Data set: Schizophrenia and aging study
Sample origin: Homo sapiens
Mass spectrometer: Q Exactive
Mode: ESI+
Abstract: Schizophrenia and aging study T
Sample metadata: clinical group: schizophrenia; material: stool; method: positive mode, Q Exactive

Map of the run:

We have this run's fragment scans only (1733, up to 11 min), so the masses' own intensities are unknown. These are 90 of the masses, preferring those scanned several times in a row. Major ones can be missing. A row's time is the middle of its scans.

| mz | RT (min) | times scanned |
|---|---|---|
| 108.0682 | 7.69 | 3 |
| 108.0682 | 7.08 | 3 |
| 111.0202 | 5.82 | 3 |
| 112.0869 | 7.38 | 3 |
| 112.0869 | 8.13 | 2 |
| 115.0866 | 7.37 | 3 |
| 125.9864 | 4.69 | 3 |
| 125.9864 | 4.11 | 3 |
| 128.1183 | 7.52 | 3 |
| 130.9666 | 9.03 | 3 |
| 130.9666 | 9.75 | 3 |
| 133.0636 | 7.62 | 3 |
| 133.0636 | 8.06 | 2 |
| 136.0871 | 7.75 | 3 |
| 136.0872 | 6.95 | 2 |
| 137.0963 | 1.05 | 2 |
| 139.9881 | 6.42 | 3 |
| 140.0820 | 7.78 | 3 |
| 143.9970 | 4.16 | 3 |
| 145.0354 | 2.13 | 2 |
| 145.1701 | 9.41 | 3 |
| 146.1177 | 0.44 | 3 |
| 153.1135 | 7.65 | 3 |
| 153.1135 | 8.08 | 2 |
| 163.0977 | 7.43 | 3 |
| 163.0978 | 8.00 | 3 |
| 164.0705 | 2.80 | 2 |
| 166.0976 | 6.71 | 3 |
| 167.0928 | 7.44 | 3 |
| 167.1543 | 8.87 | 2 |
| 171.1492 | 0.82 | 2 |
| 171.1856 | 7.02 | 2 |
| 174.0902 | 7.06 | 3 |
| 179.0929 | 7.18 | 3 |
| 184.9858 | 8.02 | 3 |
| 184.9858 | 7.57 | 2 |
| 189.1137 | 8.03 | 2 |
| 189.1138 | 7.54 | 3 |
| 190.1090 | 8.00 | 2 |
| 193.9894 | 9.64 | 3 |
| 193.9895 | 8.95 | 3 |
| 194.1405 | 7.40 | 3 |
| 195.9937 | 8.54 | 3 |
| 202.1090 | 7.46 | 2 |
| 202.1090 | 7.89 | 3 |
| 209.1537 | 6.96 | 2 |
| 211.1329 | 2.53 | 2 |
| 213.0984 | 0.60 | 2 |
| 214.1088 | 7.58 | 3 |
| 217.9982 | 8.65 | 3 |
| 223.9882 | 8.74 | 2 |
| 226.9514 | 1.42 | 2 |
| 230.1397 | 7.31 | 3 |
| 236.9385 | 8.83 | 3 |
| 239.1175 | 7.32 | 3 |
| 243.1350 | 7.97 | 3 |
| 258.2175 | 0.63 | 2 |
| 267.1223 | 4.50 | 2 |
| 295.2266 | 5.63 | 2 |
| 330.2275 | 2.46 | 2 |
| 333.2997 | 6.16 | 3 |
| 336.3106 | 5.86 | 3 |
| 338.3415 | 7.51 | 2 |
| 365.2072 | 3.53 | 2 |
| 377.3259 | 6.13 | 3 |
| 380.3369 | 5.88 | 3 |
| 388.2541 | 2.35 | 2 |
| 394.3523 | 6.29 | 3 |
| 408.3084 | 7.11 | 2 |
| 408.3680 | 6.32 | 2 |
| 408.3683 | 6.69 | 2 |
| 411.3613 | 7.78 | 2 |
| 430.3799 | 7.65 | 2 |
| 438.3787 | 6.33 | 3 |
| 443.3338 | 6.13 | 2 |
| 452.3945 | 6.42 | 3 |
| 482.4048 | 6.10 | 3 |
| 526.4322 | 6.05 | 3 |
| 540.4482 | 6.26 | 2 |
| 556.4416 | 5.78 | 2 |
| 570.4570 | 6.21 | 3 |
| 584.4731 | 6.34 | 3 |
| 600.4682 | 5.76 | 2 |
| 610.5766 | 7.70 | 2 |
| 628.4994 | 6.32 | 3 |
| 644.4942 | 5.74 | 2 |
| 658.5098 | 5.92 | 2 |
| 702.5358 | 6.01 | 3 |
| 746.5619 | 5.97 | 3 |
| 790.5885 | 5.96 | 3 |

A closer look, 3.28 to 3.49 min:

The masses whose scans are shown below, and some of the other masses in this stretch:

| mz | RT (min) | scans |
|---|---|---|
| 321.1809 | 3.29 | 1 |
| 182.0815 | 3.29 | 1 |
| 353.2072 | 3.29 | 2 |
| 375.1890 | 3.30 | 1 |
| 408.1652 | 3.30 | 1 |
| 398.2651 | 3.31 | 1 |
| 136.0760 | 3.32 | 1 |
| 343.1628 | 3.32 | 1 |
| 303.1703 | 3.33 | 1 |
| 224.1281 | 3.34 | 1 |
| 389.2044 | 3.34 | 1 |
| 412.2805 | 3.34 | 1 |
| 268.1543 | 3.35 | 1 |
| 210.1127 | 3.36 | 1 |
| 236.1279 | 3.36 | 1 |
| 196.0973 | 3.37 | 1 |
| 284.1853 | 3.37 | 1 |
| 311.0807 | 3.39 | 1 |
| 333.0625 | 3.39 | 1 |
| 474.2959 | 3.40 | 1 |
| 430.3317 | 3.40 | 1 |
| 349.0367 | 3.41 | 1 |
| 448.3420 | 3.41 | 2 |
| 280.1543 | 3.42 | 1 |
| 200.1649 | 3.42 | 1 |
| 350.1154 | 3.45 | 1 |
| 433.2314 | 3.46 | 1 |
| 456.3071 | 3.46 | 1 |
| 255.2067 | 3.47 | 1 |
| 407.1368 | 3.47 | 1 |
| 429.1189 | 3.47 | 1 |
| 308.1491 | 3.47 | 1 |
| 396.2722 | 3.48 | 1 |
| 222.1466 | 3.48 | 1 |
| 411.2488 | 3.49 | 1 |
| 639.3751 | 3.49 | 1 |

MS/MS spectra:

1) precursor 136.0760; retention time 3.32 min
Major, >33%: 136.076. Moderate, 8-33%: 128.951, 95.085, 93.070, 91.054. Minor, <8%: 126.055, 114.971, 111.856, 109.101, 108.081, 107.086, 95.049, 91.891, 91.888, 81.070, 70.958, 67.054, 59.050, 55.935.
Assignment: Composition C8H10NO+; not identified further. Confidence 0.97.
Peak assignments: 59.050 C3H7O+ loss of C5H3N; 67.054 C5H7+ loss of C3H3NO; 81.070 C6H9+ loss of C2HNO; 91.054 C7H7+ loss of CH3NO; 93.070 C7H9+ loss of HNCO; 95.049 C6H7O+ loss of C2H3N; 108.081 C7H10N+ loss of CO; 136.076 precursor

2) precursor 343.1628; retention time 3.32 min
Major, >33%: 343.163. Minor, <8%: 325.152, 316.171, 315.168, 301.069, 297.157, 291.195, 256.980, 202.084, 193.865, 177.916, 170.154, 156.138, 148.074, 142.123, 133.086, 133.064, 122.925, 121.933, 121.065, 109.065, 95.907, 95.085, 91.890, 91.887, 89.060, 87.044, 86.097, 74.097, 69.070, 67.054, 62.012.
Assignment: Tentative composition C17H24N2NaO4+. Confidence 0.69.
Peak assignments: 67.054 C5H7+; 69.070 C5H9+; 74.097 C4H12N+; 86.097 C5H12N+; 87.044 C4H7O2+; 95.085 C7H11+; 109.065 C7H9O+; 121.065 C8H9O+; 133.064 C9H9O+; 142.123 C8H16NO+; 148.074 C7H11NNaO+; 156.138 C9H18NO+; 170.154 C10H20NO+; 202.084 C10H13NNaO2+; 297.157 C16H22N2NaO2+ loss of CH2O2; 315.168 C16H24N2NaO3+ loss of CO; 325.152 C17H22N2NaO3+ loss of H2O; 343.163 precursor

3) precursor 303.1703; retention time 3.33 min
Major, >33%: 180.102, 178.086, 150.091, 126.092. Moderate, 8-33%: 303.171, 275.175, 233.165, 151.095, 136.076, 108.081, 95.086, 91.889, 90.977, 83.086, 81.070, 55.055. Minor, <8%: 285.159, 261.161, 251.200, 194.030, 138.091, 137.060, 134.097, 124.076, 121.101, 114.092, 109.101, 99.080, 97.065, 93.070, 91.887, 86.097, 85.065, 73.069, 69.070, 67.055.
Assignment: Composition C17H23N2O3+; not identified further. Confidence 0.99.
Peak assignments: 55.055 C4H7+; 69.070 C5H9+; 81.070 C6H9+; 83.086 C6H11+; 86.097 C5H12N+; 95.086 C7H11+; 97.065 C6H9O+; 99.080 C6H11O+; 108.081 C7H10N+; 109.101 C8H13+; 121.101 C9H13+; 126.092 C7H12NO+; 134.097 C9H12N+; 136.076 C8H10NO+; 150.091 C9H12NO+; 178.086 C10H12NO2+; 180.102 C10H14NO2+; 233.165 C14H21N2O+ loss of C3H2O2; 261.161 C15H21N2O2+ loss of C2H2O; 275.175 C16H23N2O2+ loss of CO; 285.159 C17H21N2O2+ loss of H2O; 303.171 precursor

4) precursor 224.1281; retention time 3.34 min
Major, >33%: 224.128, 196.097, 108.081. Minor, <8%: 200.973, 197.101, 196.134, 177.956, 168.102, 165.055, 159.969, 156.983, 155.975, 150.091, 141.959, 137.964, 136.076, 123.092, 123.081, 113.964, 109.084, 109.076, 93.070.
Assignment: Tentative composition C12H18NO3+. Confidence 0.62.
Peak assignments: 108.081 C7H10N+; 136.076 C8H10NO+ loss of C4H8O2; 168.102 C9H14NO2+ loss of C3H4O; 196.097 C10H14NO3+ loss of C2H4; 224.128 precursor

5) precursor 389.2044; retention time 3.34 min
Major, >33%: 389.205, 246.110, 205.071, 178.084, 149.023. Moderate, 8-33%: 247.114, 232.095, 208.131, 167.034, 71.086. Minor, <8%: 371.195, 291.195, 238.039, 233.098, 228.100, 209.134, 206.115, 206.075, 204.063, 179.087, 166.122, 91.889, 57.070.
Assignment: Tentative composition C19H30N2NaO5+. Confidence 0.51.
Peak assignments: 57.070 C4H9+; 71.086 C5H11+; 149.023 C8H5O3+; 167.034 C8H7O4+; 178.084 C8H13NNaO2+; 205.071 C9H12NNaO3+•; 206.115 C10H17NNaO2+; 208.131 C10H19NNaO2+; 228.100 C12H15NNaO2+; 232.095 C11H15NNaO3+; 246.110 C12H17NNaO3+; 389.205 precursor

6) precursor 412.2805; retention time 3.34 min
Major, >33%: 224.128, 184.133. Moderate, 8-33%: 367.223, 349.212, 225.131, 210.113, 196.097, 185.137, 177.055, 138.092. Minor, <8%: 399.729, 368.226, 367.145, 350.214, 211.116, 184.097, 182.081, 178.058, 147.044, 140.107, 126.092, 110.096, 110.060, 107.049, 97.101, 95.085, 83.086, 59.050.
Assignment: C21H38N3O5+; most likely C21H34N2O5 as [M+NH4]+. No structure assigned. Confidence 0.81.
Peak assignments: 59.050 C3H7O+; 97.101 C7H13+; 126.092 C7H12NO+; 138.092 C8H12NO+; 177.055 C10H9O3+; 184.097 C9H14NO3+; 184.133 C10H18NO2+; 196.097 C10H14NO3+; 210.113 C11H16NO3+; 224.128 C12H18NO3+; 349.212 C19H29N2O4+; 367.223 C19H31N2O5+ loss of C2H7N

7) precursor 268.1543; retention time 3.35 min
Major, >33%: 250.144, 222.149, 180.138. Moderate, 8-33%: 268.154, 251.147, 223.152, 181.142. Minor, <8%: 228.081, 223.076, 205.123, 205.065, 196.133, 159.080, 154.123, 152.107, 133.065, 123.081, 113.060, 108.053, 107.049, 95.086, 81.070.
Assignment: C14H22NO4+; most likely C14H21NO4 as [M+H]+. No structure assigned. Confidence 0.93. Class: Carboxylic acids and derivatives.
Peak assignments: 107.049 C7H7O+; 123.081 C8H11O+; 154.123 C9H16NO+; 180.138 C11H18NO+ loss of C3H4O3; 222.149 C13H20NO2+ loss of CH2O2; 250.144 C14H20NO3+ loss of H2O; 268.154 precursor

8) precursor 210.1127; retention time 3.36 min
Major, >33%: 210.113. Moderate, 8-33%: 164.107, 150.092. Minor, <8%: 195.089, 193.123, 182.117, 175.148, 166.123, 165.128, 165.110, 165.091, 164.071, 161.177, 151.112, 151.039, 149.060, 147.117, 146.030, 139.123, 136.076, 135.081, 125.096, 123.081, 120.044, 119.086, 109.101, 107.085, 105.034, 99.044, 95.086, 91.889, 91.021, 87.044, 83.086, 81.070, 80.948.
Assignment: C11H16NO3+; most likely C11H15NO3 as [M+H]+. No structure assigned. Confidence 0.84.
Peak assignments: 81.070 C6H9+; 83.086 C6H11+; 87.044 C4H7O2+; 95.086 C7H11+; 99.044 C5H7O2+; 105.034 C7H5O+; 107.085 C8H11+; 109.101 C8H13+; 119.086 C9H11+ loss of C2H5NO3; 120.044 C7H6NO+ loss of C4H10O2; 123.081 C8H11O+ loss of C3H5NO2; 125.096 C8H13O+ loss of C3H3NO2; 135.081 C9H11O+ loss of C2H5NO2; 136.076 C8H10NO+ loss of C3H6O2; 149.060 C9H9O2+ loss of C2H7NO; 150.092 C9H12NO+ loss of C2H4O2; 151.039 C8H7O3+ loss of C3H9N; 151.112 C10H15O+ loss of CHNO2; 164.071 C9H10NO2+ loss of C2H6O; 164.107 C10H14NO+ loss of CH2O2; 165.091 C10H13O2+ loss of CH3NO; 166.123 C10H16NO+ loss of CO2; 182.117 C10H16NO2+ loss of CO; 195.089 C10H13NO3+•; 210.113 precursor

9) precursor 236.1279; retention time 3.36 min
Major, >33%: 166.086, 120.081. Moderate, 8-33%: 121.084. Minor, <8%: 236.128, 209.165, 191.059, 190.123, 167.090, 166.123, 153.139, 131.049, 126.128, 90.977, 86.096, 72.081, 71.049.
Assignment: Level 2: Phe-C4:0 | C13H17NO3 | [M+H]+ | CCCC(=O)NC(Cc1ccccc1)C(=O)O.
Peak assignments: 71.049 C4H7O+ (piece *C(=O)CCC); 120.081 C8H10N+ phenylalanine immonium; 131.049 C9H7O+; 166.086 C9H12NO2+ (piece *NC(Cc1ccccc1)C(=O)O); 190.123 C12H16NO+ loss of CH2O2; 236.128 precursor

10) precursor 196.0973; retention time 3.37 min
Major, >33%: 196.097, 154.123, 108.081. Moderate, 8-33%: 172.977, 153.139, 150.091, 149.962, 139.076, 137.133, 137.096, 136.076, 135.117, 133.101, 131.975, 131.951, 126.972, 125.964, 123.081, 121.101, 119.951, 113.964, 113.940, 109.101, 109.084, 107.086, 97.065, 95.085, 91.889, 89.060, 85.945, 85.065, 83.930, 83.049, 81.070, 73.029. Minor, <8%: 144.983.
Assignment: Tentative composition C10H14NO3+. A better scan would help confirm this.

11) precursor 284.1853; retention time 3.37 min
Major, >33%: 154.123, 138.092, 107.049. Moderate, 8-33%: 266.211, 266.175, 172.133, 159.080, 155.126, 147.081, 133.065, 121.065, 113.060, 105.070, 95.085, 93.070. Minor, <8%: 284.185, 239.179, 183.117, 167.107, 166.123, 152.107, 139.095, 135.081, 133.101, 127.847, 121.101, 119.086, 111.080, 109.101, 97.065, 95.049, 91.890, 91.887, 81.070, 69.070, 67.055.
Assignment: Composition C15H26NO4+; not identified further. Confidence 0.98.
Peak assignments: 67.055 C5H7+; 69.070 C5H9+; 81.070 C6H9+; 93.070 C7H9+; 95.049 C6H7O+; 95.085 C7H11+; 97.065 C6H9O+; 105.070 C8H9+; 107.049 C7H7O+; 109.101 C8H13+; 111.080 C7H11O+; 113.060 C6H9O2+; 119.086 C9H11+; 121.065 C8H9O+; 121.101 C9H13+; 133.065 C9H9O+; 133.101 C10H13+; 135.081 C9H11O+; 147.081 C10H11O+; 152.107 C9H14NO+; 154.123 C9H16NO+; 166.123 C10H16NO+; 167.107 C10H15O2+; 172.133 C9H18NO2+; 183.117 C14H15+; 266.175 C15H24NO3+ loss of H2O; 284.185 precursor

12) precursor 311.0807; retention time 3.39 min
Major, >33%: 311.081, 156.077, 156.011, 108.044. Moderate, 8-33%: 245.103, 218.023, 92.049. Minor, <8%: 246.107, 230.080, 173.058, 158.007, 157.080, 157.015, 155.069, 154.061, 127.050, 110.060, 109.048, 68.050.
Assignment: [M+H]+, C12H14N4O4S, COc1nc(NS(=O)(=O)c2ccc(N)cc2)cc(OC)n1, Sulfadimethoxine [level 2] The isomer Sulfadoxine (COc1ncnc(NS(=O)(=O)c2ccc(N)cc2)c1OC) fits about as well.
Peak assignments: 92.049 C6H6N+; 108.044 C6H6NO+; 110.060 C6H8NO+; 127.050 C5H7N2O2+; 154.061 C6H8N3O2+; 156.011 C6H6NO2S+; 156.077 C6H10N3O2+; 218.023 C6H8N3O4S+ loss of C6H7N; 245.103 C12H13N4O2+ loss of H2O2S; 311.081 precursor

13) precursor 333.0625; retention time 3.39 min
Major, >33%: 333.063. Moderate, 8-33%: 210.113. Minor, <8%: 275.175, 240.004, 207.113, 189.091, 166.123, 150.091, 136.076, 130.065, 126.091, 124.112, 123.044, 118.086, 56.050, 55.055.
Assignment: Comes out with scan 12, and the two masses fit one molecule, C12H14N4O4S, as [M+H]+ there and [M+Na]+ here. That would make the ion C12H14N4NaO4S+.

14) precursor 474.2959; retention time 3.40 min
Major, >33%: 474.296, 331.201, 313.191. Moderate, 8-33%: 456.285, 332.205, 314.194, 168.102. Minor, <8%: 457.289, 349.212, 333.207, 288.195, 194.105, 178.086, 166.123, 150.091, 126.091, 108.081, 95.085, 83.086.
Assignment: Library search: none. Ranked ion formulas (unconfirmed): C26H40N3O5+, score 0.69. The first would be C26H39N3O5 as [M+H]+. Assuming C26H40N3O5+: assigned ions: 456.285 C26H38N3O4+, 331.201 C19H27N2O3+, 313.191 C19H25N2O2+, 168.102 C9H14NO2+, 150.091 C9H12NO+, 108.081 C7H10N+.

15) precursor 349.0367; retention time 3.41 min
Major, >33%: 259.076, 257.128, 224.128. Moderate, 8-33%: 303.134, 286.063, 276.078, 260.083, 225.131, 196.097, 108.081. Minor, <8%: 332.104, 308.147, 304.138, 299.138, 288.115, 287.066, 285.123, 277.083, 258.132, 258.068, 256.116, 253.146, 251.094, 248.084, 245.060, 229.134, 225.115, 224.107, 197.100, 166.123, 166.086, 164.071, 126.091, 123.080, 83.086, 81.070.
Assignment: Appears at about the same time as scan 12, and together they fit one molecule, C12H14N4O4S, as [M+H]+ there and [M+K]+ here. So this ion is probably C12H14KN4O4S+.

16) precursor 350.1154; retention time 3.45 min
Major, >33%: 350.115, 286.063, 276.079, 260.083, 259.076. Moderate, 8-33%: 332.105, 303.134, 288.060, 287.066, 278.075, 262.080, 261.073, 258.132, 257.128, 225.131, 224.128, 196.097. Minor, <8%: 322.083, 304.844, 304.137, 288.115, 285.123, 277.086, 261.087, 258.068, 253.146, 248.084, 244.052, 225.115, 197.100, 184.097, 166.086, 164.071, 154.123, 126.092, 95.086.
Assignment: Tentative composition C18H21ClNO4+. Confidence 0.59.
Peak assignments: 126.092 C7H12NO+; 164.071 C9H10NO2+; 166.086 C9H12NO2+; 184.097 C9H14NO3+; 196.097 C10H14NO3+; 224.128 C12H18NO3+; 244.052 C14H11ClNO+; 248.084 C14H15ClNO+; 258.068 C15H13ClNO+ loss of C3H8O3; 259.076 C15H14ClNO+•; 260.083 C15H15ClNO+ loss of C3H6O3; 276.079 C15H15ClNO2+ loss of C3H6O2; 286.063 C16H13ClNO2+; 288.115 C17H19ClNO+ loss of CH2O3; 322.083 C16H17ClNO4+ loss of C2H4; 332.105 C18H19ClNO3+ loss of H2O; 350.115 precursor

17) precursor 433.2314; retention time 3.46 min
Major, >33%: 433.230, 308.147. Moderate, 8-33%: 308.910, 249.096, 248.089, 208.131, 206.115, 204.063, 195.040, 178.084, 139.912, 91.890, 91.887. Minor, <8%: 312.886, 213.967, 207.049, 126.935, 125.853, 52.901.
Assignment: C21H34N2NaO6+; most likely C21H34N2O6 as [M+Na]+. No structure assigned. Confidence 0.71.
Peak assignments: 178.084 C8H13NNaO2+; 195.040 C8H7N2O4+; 204.063 C9H11NNaO3+; 206.115 C10H17NNaO2+; 208.131 C10H19NNaO2+; 248.089 C11H15NNaO4+; 249.096 C11H16NNaO4+•; 308.147 C14H23NNaO5+; 433.230 precursor

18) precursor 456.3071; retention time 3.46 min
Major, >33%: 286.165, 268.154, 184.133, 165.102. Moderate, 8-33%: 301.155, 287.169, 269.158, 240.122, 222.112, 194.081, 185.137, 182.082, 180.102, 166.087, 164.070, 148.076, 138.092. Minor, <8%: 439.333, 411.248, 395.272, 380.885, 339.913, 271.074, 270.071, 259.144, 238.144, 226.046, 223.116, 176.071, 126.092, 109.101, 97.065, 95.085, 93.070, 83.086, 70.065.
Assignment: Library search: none. Ranked ion formulas (unconfirmed): C23H42N3O6+, score 0.48. Small ions: 166.087 C9H12NO2+, 165.102 C9H13N2O+, 138.092 C8H12NO+, 126.092 C7H12NO+.

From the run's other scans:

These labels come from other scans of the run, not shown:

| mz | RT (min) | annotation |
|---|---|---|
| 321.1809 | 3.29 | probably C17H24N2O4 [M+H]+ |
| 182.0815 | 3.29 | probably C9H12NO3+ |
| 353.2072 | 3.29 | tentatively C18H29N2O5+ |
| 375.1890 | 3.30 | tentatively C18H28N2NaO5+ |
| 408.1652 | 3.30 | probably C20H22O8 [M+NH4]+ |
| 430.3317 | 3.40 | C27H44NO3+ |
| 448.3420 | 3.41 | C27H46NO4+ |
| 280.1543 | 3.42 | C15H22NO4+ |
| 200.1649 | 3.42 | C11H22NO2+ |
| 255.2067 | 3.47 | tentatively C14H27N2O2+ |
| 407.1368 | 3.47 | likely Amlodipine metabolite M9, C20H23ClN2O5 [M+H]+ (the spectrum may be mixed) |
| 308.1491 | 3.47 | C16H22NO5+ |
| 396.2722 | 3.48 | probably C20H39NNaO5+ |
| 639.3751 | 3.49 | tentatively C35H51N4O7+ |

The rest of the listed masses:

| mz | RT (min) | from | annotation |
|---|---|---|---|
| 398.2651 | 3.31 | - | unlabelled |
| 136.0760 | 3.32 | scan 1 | C8H10NO+ |
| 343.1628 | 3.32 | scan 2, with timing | probably [M+Na]+ of the molecule that gives 321.1809 (C17H24N2O4) |
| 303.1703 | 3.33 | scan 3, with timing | probably [M+H-H2O]+ of the molecule that gives 321.1809 (C17H24N2O4) |
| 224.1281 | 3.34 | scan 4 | tentatively C12H18NO3+ |
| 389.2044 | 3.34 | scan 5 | tentatively C19H30N2NaO5+ |
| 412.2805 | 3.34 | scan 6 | probably C21H34N2O5 [M+NH4]+ |
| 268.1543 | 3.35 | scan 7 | probably C14H21NO4 [M+H]+ |
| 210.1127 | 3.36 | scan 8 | probably C11H15NO3 [M+H]+ |
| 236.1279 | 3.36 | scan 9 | putatively Phe-C4:0, C13H17NO3 [M+H]+ |
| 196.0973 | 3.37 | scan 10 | tentatively C10H14NO3+ |
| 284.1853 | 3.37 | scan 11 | C15H26NO4+ |
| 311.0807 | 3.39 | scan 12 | putatively Sulfadimethoxine or an isomer, C12H14N4O4S [M+H]+, often an added standard |
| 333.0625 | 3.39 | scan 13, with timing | probably [M+Na]+ of the molecule that gives 311.0807 (putatively Sulfadimethoxine or an isomer), often an added standard |
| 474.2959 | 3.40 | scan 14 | unlabelled |
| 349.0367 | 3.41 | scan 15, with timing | probably [M+K]+ of the molecule that gives 311.0807 (putatively Sulfadimethoxine or an isomer), often an added standard |
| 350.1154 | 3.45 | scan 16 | tentatively C18H21ClNO4+ |
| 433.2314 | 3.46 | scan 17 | probably C21H34N2O6 [M+Na]+ |
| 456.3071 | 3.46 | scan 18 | unlabelled |
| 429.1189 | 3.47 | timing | probably [M+Na]+ of the molecule that gives 407.1368 (likely Amlodipine metabolite M9) |
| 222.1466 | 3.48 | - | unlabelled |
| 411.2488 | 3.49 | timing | probably [M+H]+ of the molecule that gives 433.2314 (C21H34N2O6) |

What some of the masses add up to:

- At 3.29 min, 3 masses probably come from one molecule, C17H24N2O4: 321.1809 [M+H]+, 343.1628 [M+Na]+ and 303.1703 [M+H-H2O]+.
- At 3.39 min, 3 masses probably come from one molecule, putatively Sulfadimethoxine or an isomer (C12H14N4O4S), often an added standard: 311.0807 [M+H]+, 333.0625 [M+Na]+ and 349.0367 [M+K]+.
- At 3.46 min, 2 masses probably come from one molecule, C21H34N2O6: 433.2314 [M+Na]+ and 411.2488 [M+H]+.
- At 3.47 min, 2 masses probably come from one molecule, likely Amlodipine metabolite M9 (C20H23ClN2O5): 407.1368 [M+H]+ and 429.1189 [M+Na]+.